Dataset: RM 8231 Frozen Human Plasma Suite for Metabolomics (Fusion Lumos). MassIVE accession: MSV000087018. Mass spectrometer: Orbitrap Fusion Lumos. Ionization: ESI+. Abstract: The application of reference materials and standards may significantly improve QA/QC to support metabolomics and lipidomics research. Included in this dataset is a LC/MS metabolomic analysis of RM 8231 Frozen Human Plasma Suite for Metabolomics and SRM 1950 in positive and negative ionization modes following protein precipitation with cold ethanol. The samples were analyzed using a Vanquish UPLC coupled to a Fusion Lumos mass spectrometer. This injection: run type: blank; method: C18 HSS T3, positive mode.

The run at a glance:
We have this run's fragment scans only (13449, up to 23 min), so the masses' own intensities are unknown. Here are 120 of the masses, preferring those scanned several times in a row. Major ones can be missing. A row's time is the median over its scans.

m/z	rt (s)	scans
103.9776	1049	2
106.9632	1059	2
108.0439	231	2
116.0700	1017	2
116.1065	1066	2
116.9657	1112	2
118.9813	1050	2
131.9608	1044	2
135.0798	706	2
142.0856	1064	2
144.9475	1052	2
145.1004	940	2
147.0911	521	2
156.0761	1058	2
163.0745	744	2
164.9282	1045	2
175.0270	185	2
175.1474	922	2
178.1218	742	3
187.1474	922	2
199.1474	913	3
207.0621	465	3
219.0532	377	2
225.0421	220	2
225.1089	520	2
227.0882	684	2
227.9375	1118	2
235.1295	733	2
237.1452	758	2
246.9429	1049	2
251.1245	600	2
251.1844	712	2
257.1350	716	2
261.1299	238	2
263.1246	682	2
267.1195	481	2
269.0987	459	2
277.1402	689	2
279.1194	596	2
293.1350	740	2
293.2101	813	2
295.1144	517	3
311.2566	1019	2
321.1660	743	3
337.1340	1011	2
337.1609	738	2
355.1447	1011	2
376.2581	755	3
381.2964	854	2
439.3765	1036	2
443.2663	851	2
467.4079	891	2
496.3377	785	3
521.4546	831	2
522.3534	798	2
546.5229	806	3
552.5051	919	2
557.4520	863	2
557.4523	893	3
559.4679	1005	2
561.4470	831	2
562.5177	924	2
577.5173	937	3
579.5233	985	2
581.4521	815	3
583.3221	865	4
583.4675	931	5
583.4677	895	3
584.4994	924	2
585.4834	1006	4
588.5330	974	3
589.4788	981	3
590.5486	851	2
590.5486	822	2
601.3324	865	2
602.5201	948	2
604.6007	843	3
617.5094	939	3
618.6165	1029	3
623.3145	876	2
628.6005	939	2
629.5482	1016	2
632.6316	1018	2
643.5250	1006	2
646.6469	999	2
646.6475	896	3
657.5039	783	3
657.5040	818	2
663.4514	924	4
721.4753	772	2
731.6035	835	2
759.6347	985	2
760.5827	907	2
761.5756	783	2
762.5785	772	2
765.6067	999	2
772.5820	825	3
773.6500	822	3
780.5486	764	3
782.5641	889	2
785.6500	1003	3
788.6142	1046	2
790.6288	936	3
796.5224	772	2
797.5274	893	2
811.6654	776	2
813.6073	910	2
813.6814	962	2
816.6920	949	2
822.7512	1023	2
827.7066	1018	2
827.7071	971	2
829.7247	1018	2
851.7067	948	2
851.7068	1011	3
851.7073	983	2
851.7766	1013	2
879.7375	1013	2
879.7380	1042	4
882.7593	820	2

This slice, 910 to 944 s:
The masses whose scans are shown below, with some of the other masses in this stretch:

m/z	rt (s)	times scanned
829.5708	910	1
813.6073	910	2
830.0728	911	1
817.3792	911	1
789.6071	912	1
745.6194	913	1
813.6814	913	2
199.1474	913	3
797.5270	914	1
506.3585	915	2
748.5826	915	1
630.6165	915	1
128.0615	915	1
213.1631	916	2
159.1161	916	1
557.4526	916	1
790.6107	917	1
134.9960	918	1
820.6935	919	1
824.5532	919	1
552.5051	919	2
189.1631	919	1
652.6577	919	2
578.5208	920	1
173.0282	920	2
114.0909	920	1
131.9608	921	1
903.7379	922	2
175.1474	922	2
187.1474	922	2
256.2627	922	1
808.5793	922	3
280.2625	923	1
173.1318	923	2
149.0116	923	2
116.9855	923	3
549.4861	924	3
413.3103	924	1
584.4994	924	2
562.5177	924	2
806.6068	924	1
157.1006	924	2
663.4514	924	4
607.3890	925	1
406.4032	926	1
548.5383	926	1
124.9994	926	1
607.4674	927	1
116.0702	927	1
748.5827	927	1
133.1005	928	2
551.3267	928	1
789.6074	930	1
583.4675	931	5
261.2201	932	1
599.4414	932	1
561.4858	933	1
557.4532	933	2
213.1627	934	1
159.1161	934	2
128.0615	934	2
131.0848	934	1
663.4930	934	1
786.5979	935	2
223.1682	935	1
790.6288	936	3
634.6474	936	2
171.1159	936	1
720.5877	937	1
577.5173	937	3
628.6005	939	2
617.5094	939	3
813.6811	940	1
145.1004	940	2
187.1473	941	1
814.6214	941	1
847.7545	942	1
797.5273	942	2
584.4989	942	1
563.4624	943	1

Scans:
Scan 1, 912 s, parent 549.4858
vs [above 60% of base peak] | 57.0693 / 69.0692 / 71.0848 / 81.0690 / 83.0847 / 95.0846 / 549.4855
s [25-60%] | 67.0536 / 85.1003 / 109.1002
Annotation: Ion formula C35H65O4+; adduct and structure open. Confidence 1.00.
Peaks: 549.4855 C35H65O4+ (precursor); 109.1002 C8H13+; 95.0846 C7H11+; 85.1003 C6H13+; 83.0847 C6H11+; 81.0690 C6H9+; 71.0848 C5H11+; 69.0692 C5H9+; 67.0536 C5H7+; 57.0693 C4H9+

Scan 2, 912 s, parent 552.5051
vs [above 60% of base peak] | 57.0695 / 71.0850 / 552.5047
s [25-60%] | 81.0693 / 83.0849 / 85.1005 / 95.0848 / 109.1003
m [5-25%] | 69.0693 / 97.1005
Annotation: Ion formula probably C35H67O4+.

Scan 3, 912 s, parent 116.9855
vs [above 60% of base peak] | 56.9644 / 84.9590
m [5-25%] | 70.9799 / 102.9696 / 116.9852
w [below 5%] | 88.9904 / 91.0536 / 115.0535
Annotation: Reads as inorganic or metal-containing ion. Confidence 0.80.

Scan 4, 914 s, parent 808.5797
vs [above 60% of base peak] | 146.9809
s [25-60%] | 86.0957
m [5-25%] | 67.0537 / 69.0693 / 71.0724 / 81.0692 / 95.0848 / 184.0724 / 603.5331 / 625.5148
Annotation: C44H84NNaO8P+; most likely C44H84NO8P as [M+Na]+. No structure assigned. Confidence 0.74. Class: Glycerophospholipids.
Peaks: 625.5148 C41H69O4+; 146.9809 C2H5NaO4P+; 95.0848 C7H11+; 86.0957 C5H12N+; 81.0692 C6H9+; 69.0693 C5H9+; 67.0537 C5H7+

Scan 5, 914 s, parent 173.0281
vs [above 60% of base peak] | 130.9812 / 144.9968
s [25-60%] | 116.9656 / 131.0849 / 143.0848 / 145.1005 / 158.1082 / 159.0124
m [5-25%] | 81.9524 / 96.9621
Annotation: Reads as inorganic or metal-containing ion. This scan alone may not settle the call. Confidence 0.78.

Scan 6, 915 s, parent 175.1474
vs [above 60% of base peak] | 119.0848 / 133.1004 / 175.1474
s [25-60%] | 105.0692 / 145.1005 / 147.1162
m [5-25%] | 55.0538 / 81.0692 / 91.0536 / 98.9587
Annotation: Ion formula C13H19+; adduct and structure open. Confidence 1.00.
Possible structures for C13H20O [M+H-H2O]+ (probability): 2,5,5-trimethyl-1,3,6,7-tetrahydronaphthalen-2-ol, CC1(O)CC=C2C(=CCCC2(C)C)C1 (12%); CC1=CC2=CC(O)CC(C)(C)C2CC1 (in silico) (3%); not listed (85%)
Peaks: 175.1474 C13H19+ (precursor); 147.1162 C11H15+; 145.1005 C11H13+; 133.1004 C10H13+; 119.0848 C9H11+; 105.0692 C8H9+; 91.0536 C7H7+; 81.0692 C6H9+; 55.0538 C4H7+

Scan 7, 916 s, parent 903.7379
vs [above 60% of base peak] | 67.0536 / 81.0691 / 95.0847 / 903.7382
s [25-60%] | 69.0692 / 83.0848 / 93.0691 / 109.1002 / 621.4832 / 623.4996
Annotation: C57H100NaO6+; most likely C57H100O6 as [M+Na]+. No structure assigned. Confidence 0.90. Class: Glycerolipids.
Peaks: 903.7382 C57H100NaO6+ (precursor); 623.4996 C41H67O4+; 621.4832 C41H65O4+; 109.1002 C8H13+; 95.0847 C7H11+; 93.0691 C7H9+; 83.0848 C6H11+; 81.0691 C6H9+; 69.0692 C5H9+; 67.0536 C5H7+

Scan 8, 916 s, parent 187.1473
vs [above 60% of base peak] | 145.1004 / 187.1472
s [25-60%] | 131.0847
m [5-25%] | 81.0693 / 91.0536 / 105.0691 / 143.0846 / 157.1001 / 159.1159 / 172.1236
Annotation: Ion formula C14H19+; adduct and structure open. Confidence 1.00.
Peaks: 187.1472 C14H19+ (precursor); 172.1236 C13H16+•; 159.1159 C12H15+; 157.1001 C12H13+; 145.1004 C11H13+; 143.0846 C11H11+; 131.0847 C10H11+; 105.0691 C8H9+; 91.0536 C7H7+; 81.0693 C6H9+

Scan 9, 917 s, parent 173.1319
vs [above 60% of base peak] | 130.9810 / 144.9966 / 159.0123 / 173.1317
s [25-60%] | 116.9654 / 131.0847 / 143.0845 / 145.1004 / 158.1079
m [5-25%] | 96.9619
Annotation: Ion formula probably C13H17+. Possibly formed in the source. Some main peaks are unassigned, so the spectrum may be mixed.

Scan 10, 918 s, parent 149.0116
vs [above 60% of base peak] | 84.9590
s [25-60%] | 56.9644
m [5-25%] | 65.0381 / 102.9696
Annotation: Reads as calcium adduct ion (CaC3H9O4+). Confidence 0.96.

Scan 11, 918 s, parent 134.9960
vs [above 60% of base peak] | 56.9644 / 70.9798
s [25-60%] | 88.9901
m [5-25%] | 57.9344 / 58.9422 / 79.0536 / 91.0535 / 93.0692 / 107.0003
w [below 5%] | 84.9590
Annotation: Reads as calcium adduct ion (CaC2H7O4+). Confidence 0.93.

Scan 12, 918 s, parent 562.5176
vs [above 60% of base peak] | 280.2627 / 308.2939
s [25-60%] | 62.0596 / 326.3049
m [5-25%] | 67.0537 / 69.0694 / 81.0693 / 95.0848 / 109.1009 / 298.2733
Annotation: Ion formula probably C36H68NO3+.

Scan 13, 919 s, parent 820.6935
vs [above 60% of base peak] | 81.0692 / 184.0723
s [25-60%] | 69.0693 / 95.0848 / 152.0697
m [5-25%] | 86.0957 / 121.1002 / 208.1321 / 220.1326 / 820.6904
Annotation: Low-mass fragments fit 152.0697 C8H10NO2+, 121.1002 C9H13+, 95.0848 C7H11+, 86.0957 C5H12N+, 81.0692 C6H9+, 69.0693 C5H9+. No formula scored well. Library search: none.

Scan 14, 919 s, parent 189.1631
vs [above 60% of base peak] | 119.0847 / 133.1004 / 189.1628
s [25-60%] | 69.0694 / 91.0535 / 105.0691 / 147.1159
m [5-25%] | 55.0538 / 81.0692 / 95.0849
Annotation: Ion formula C14H21+; adduct and structure open. Confidence 1.00.
Peaks: 189.1628 C14H21+ (precursor); 147.1159 C11H15+; 133.1004 C10H13+; 119.0847 C9H11+; 105.0691 C8H9+; 95.0849 C7H11+; 91.0535 C7H7+; 81.0692 C6H9+; 69.0694 C5H9+; 55.0538 C4H7+

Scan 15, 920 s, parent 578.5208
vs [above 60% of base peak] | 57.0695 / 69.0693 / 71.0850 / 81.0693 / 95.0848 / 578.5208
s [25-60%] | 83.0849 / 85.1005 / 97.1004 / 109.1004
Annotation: Ion formula probably C37H69O4+.

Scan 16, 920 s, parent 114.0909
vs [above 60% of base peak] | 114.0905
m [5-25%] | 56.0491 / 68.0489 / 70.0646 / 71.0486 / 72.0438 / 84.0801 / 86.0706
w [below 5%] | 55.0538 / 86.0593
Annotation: C6H12NO+; most likely C6H11NO as [M+H]+. No structure assigned. Confidence 0.71.
Possible structures for C6H11NO [M+H]+ (probability): Caprolactam, OC1=NCCCCC1 (33%); 2-imino-4-methylpentanal, CC(C)CC(=N)C=O (5%); 2-iminohexanal, CCCCC(=N)C=O (5%); not listed (57%)
Peaks: 114.0905 C6H12NO+ (precursor); 86.0593 C4H8NO+; 84.0801 C5H10N+; 72.0438 C3H6NO+; 71.0486 C4H7O+; 70.0646 C4H8N+; 68.0489 C4H6N+; 56.0491 C3H6N+; 55.0538 C4H7+

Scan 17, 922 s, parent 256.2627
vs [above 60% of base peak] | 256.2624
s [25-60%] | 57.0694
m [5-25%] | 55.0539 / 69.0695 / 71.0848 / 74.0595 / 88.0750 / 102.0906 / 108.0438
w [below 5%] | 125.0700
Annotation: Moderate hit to Palmitamide, CCCCCCCCCCCCCCCC(N)=O; C16H33NO as [M+H]+. The formula is firmer than the structure. Chain, branch and double-bond positions are not determined.
Peaks: 256.2624 C16H34NO+ (precursor); 102.0906 C5H12NO+; 88.0750 C4H10NO+; 74.0595 C3H8NO+; 71.0848 C5H11+; 69.0695 C5H9+; 57.0694 C4H9+; 55.0539 C4H7+

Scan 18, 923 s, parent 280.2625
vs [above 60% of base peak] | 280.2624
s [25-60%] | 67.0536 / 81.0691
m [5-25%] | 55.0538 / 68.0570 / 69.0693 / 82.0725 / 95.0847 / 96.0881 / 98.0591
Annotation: Ion formula C18H34NO+; adduct and structure open. Possibly formed in the source. Confidence 0.95.
Peaks: 280.2624 C18H34NO+ (precursor); 98.0591 C5H8NO+; 95.0847 C7H11+; 81.0691 C6H9+; 69.0693 C5H9+; 67.0536 C5H7+; 55.0538 C4H7+

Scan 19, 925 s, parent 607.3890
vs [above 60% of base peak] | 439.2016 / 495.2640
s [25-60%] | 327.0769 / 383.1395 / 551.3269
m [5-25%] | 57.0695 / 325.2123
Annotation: C38H56O4P+; most likely C38H55O4P as [M+H]+. No structure assigned. Confidence 0.97. Class: Organic phosphoric acids and derivatives.
Possible structures for C38H55O4P [M+H]+ (probability): CC(C)(C)c1ccc(OP(=O)(Oc2ccc(C(C)(C)C)cc2C(C)(C)C)Oc2ccc(C(C)(C)C)cc2C(C)(C)C)cc1 (in silico) (15%); (2-tert-butylphenyl) bis(2,4-ditert-butylphenyl) phosphate, CC(C)(C)c1ccc(OP(=O)(Oc2ccccc2C(C)(C)C)Oc2ccc(C(C)(C)C)cc2C(C)(C)C)c(C(C)(C)C)c1 (14%); not listed (71%)
Peaks: 495.2640 C30H40O4P+; 439.2016 C26H32O4P+; 57.0695 C4H9+

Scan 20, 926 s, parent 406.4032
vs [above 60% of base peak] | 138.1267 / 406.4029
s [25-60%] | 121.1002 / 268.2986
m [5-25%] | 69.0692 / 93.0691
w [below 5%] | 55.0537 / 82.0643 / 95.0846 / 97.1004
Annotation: Ion formula probably C27H52NO+. Confidence 0.82.
Peaks: 406.4029 C27H52NO+ (precursor); 268.2986 C18H38N+; 138.1267 C9H16N+; 121.1002 C9H13+; 95.0846 C7H11+; 93.0691 C7H9+; 69.0692 C5H9+; 55.0537 C4H7+

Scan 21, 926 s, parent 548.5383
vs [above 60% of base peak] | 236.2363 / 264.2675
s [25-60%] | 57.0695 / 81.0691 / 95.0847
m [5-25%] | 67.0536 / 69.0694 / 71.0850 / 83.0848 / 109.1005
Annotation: Level 3: Cer 36:1;O2 | C36H71NO3 | [M+H-H2O]+. Only the total of carbons and double bonds is known.
Peaks: 264.2675 C18H34N+; 236.2363 C16H30N+; 109.1005 C8H13+; 95.0847 C7H11+; 83.0848 C6H11+; 81.0691 C6H9+; 71.0850 C5H11+; 69.0694 C5H9+; 67.0536 C5H7+; 57.0695 C4H9+

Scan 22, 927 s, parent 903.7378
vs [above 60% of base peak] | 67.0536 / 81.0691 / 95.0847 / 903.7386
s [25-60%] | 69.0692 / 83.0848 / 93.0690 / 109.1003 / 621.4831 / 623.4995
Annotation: C57H100NaO6+; most likely C57H100O6 as [M+Na]+. No structure assigned. Confidence 0.90.
Peaks: 903.7386 C57H100NaO6+ (precursor); 623.4995 C41H67O4+; 621.4831 C41H65O4+; 109.1003 C8H13+; 95.0847 C7H11+; 93.0690 C7H9+; 83.0848 C6H11+; 81.0691 C6H9+; 69.0692 C5H9+; 67.0536 C5H7+

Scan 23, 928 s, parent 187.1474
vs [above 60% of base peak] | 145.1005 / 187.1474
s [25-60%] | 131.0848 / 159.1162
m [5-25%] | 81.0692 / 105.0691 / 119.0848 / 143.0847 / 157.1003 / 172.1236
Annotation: Ion formula C14H19+; adduct and structure open. Confidence 1.00.
Peaks: 187.1474 C14H19+ (precursor); 172.1236 C13H16+•; 159.1162 C12H15+; 157.1003 C12H13+; 145.1005 C11H13+; 143.0847 C11H11+; 131.0848 C10H11+; 119.0848 C9H11+; 105.0691 C8H9+; 81.0692 C6H9+

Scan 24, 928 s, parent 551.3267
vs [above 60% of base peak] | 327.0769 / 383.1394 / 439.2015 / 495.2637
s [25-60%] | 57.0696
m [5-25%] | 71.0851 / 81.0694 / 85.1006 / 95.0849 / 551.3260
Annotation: C34H48O4P+; most likely C34H47O4P as [M+H]+. No structure assigned. Confidence 0.96. Class: Organic phosphoric acids and derivatives.
Possible structures for C34H47O4P [M+H]+ (probability): bis(2,4-ditert-butylphenyl) phenyl phosphate, CC(C)(C)c1ccc(OP(=O)(Oc2ccccc2)Oc2ccc(C(C)(C)C)cc2C(C)(C)C)c(C(C)(C)C)c1 (52%); not listed (48%)
Peaks: 551.3260 C34H48O4P+ (precursor); 495.2637 C30H40O4P+; 439.2015 C26H32O4P+; 95.0849 C7H11+; 85.1006 C6H13+; 81.0694 C6H9+; 71.0851 C5H11+; 57.0696 C4H9+

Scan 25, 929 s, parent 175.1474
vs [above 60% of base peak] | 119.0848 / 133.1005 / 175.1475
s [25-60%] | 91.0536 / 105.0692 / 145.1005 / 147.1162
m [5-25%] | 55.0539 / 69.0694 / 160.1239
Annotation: Ion formula C13H19+; adduct and structure open. Confidence 1.00.
Possible structures for C13H20O [M+H-H2O]+ (probability): 2,5,5-trimethyl-1,3,6,7-tetrahydronaphthalen-2-ol, CC1(O)CC=C2C(=CCCC2(C)C)C1 (12%); CC1=CC2=CC(O)CC(C)(C)C2CC1 (in silico) (3%); not listed (85%)
Peaks: 175.1475 C13H19+ (precursor); 160.1239 C12H16+•; 147.1162 C11H15+; 145.1005 C11H13+; 133.1005 C10H13+; 119.0848 C9H11+; 105.0692 C8H9+; 91.0536 C7H7+; 69.0694 C5H9+; 55.0539 C4H7+

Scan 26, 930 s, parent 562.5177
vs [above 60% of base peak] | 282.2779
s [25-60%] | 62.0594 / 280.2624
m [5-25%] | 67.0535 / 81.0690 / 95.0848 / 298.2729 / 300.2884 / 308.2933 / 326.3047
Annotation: Level 4: C36H68NO3+.
Peaks: 308.2933 C20H38NO+; 300.2884 C18H38NO2+; 298.2729 C18H36NO2+; 282.2779 C18H36NO+; 280.2624 C18H34NO+; 95.0848 C7H11+; 81.0690 C6H9+; 67.0535 C5H7+; 62.0594 C2H8NO+

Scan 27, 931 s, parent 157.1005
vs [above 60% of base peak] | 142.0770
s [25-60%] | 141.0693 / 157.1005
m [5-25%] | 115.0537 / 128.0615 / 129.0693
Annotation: Ion formula C12H13+; adduct and structure open. Confidence 1.00.
Peaks: 157.1005 C12H13+ (precursor); 142.0770 C11H10+•; 141.0693 C11H9+; 129.0693 C10H9+; 115.0537 C9H7+

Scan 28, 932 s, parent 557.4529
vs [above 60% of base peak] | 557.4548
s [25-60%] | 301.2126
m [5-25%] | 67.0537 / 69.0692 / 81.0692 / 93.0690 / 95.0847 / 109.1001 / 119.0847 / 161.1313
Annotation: Ion formula probably C36H61O4+. The call may need more than this one scan. Confidence 0.64.
Peaks: 557.4548 C36H61O4+ (precursor); 161.1313 C12H17+; 119.0847 C9H11+; 109.1001 C8H13+; 95.0847 C7H11+; 93.0690 C7H9+; 81.0692 C6H9+; 69.0692 C5H9+; 67.0537 C5H7+

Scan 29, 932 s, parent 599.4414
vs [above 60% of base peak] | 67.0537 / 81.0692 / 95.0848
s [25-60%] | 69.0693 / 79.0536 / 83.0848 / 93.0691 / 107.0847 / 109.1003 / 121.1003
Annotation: Ion formula C36H64KO4+; adduct and structure open. This ion alone may not settle the call. Confidence 0.94.
Peaks: 121.1003 C9H13+; 109.1003 C8H13+; 107.0847 C8H11+; 95.0848 C7H11+; 93.0691 C7H9+; 83.0848 C6H11+; 81.0692 C6H9+; 79.0536 C6H7+; 69.0693 C5H9+; 67.0537 C5H7+

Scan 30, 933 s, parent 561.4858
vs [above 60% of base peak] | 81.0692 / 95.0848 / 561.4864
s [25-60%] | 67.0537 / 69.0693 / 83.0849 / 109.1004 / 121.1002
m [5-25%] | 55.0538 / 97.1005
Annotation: Ion formula C36H65O4+; adduct and structure open. Confidence 1.00.
Peaks: 561.4864 C36H65O4+ (precursor); 121.1002 C9H13+; 109.1004 C8H13+; 97.1005 C7H13+; 95.0848 C7H11+; 83.0849 C6H11+; 81.0692 C6H9+; 69.0693 C5H9+; 67.0537 C5H7+; 55.0538 C4H7+

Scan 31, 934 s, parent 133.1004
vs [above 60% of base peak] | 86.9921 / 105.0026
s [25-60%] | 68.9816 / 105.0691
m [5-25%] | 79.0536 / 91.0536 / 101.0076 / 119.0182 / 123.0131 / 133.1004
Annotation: Ion formula C10H13+; adduct and structure open. Possibly formed in the source. Some main peaks are unassigned, so the spectrum may be mixed.

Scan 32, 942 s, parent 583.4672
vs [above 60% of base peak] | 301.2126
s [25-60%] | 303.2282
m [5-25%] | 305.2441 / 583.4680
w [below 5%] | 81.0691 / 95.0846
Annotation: C36H64NaO4+; most likely C36H64O4 as [M+Na]+. No structure assigned. Confidence 0.96. Class: Fatty Acyls.
Possible structures for C36H64O4 [M+Na]+ (probability): FAHFA 18:1/18:2, CCCCCC=CCC=CC(CCCCCCC(=O)O)OC(=O)CCCCCCCC=CCCCCCCCC (17%); CCCCCC=CCC=CCC=CCCCCC(=O)OC(CCCCCC)CCCCCCCCCCC(=O)O (11%); not listed (72%)
Peaks: 583.4680 C36H64NaO4+ (precursor); 303.2282 C18H32NaO2+; 301.2126 C18H30NaO2+

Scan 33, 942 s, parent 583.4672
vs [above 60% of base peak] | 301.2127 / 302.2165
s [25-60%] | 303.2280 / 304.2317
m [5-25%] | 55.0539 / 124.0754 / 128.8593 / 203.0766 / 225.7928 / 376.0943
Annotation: Ion formula C36H64NaO4+; adduct and structure open. Some main peaks are unassigned, so the spectrum may be mixed.

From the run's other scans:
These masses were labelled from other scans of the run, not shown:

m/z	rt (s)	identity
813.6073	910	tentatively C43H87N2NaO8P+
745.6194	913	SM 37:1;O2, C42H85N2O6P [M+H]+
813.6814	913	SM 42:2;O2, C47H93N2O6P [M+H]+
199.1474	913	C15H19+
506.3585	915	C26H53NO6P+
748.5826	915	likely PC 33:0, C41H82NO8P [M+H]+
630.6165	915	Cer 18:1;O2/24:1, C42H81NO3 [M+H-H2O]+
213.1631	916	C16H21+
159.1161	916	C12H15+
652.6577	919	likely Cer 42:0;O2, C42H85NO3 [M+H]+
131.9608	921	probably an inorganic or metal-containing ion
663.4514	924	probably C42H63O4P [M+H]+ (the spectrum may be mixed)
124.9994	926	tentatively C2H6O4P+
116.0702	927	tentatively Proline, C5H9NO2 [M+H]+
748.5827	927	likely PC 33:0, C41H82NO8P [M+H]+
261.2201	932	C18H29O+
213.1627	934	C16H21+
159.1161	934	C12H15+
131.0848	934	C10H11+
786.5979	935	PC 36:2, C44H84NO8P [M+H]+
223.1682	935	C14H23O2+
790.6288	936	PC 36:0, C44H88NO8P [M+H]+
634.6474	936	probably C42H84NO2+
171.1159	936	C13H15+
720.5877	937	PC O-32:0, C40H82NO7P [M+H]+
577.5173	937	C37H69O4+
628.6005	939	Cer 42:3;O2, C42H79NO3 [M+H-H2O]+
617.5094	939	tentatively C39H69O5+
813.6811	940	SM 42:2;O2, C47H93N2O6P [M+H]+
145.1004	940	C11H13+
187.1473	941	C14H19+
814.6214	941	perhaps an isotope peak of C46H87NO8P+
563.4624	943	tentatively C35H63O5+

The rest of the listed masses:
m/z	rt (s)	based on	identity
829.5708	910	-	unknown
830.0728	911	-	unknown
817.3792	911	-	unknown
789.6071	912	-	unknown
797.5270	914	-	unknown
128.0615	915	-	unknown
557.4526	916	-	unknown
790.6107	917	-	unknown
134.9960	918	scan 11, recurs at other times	probably a calcium adduct ion (perhaps background, or a peak's tail)
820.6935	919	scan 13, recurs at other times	unknown (perhaps background, or a peak's tail)
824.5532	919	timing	probably [M+K]+ of the molecule that gives 808.5793 (C44H84NO8P)
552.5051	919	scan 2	perhaps an isotope peak of C35H67O4+
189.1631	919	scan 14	C14H21+
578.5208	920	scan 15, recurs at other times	perhaps an isotope peak of C37H69O4+ (perhaps background, or a peak's tail)
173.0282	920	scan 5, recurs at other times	probably an inorganic or metal-containing ion (perhaps background, or a peak's tail)
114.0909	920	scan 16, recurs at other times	probably C6H11NO [M+H]+ (perhaps background, or a peak's tail)
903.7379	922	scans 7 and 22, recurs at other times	probably C57H100O6 [M+Na]+ (perhaps background, or a peak's tail)
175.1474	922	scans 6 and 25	C13H19+
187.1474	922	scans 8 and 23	C14H19+
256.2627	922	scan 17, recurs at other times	tentatively Palmitamide or an isomer, C16H33NO [M+H]+, usually a lab contaminant (perhaps background, or a peak's tail)
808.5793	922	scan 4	probably C44H84NO8P [M+Na]+
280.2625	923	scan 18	C18H34NO+
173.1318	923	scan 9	tentatively C13H17+ (the spectrum may be mixed)
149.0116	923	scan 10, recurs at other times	probably a calcium adduct ion (perhaps background, or a peak's tail)
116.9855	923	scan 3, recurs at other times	probably an inorganic or metal-containing ion (perhaps background, or a peak's tail)
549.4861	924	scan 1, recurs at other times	C35H65O4+ (perhaps background, or a peak's tail)
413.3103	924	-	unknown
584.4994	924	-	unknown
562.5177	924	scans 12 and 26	tentatively C36H68NO3+
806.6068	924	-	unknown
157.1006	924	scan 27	C12H13+
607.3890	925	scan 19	probably C38H55O4P [M+H]+
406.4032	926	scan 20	tentatively C27H52NO+
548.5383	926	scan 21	Cer 36:1;O2, C36H71NO3 [M+H-H2O]+
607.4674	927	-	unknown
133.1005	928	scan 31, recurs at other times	probably C10H13+ (the spectrum may be mixed) (perhaps background, or a peak's tail)
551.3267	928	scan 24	probably C34H47O4P [M+H]+
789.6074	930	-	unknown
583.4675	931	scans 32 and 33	probably C36H64O4 [M+Na]+
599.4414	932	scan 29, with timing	probably [M+K]+ of the molecule that gives 583.4675 (C36H64O4)
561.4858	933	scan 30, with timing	probably [M+H]+ of the molecule that gives 583.4675 (C36H64O4)
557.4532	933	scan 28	tentatively C36H61O4+
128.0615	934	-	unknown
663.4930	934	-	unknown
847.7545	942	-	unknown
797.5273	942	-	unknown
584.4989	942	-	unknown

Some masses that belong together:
- At 922 s, 2 masses probably come from one molecule, C44H84NO8P: 808.5793 [M+Na]+ and 824.5532 [M+K]+.
- At 931 s, 3 masses probably come from one molecule, C36H64O4: 583.4675 [M+Na]+, 561.4858 [M+H]+ and 599.4414 [M+K]+.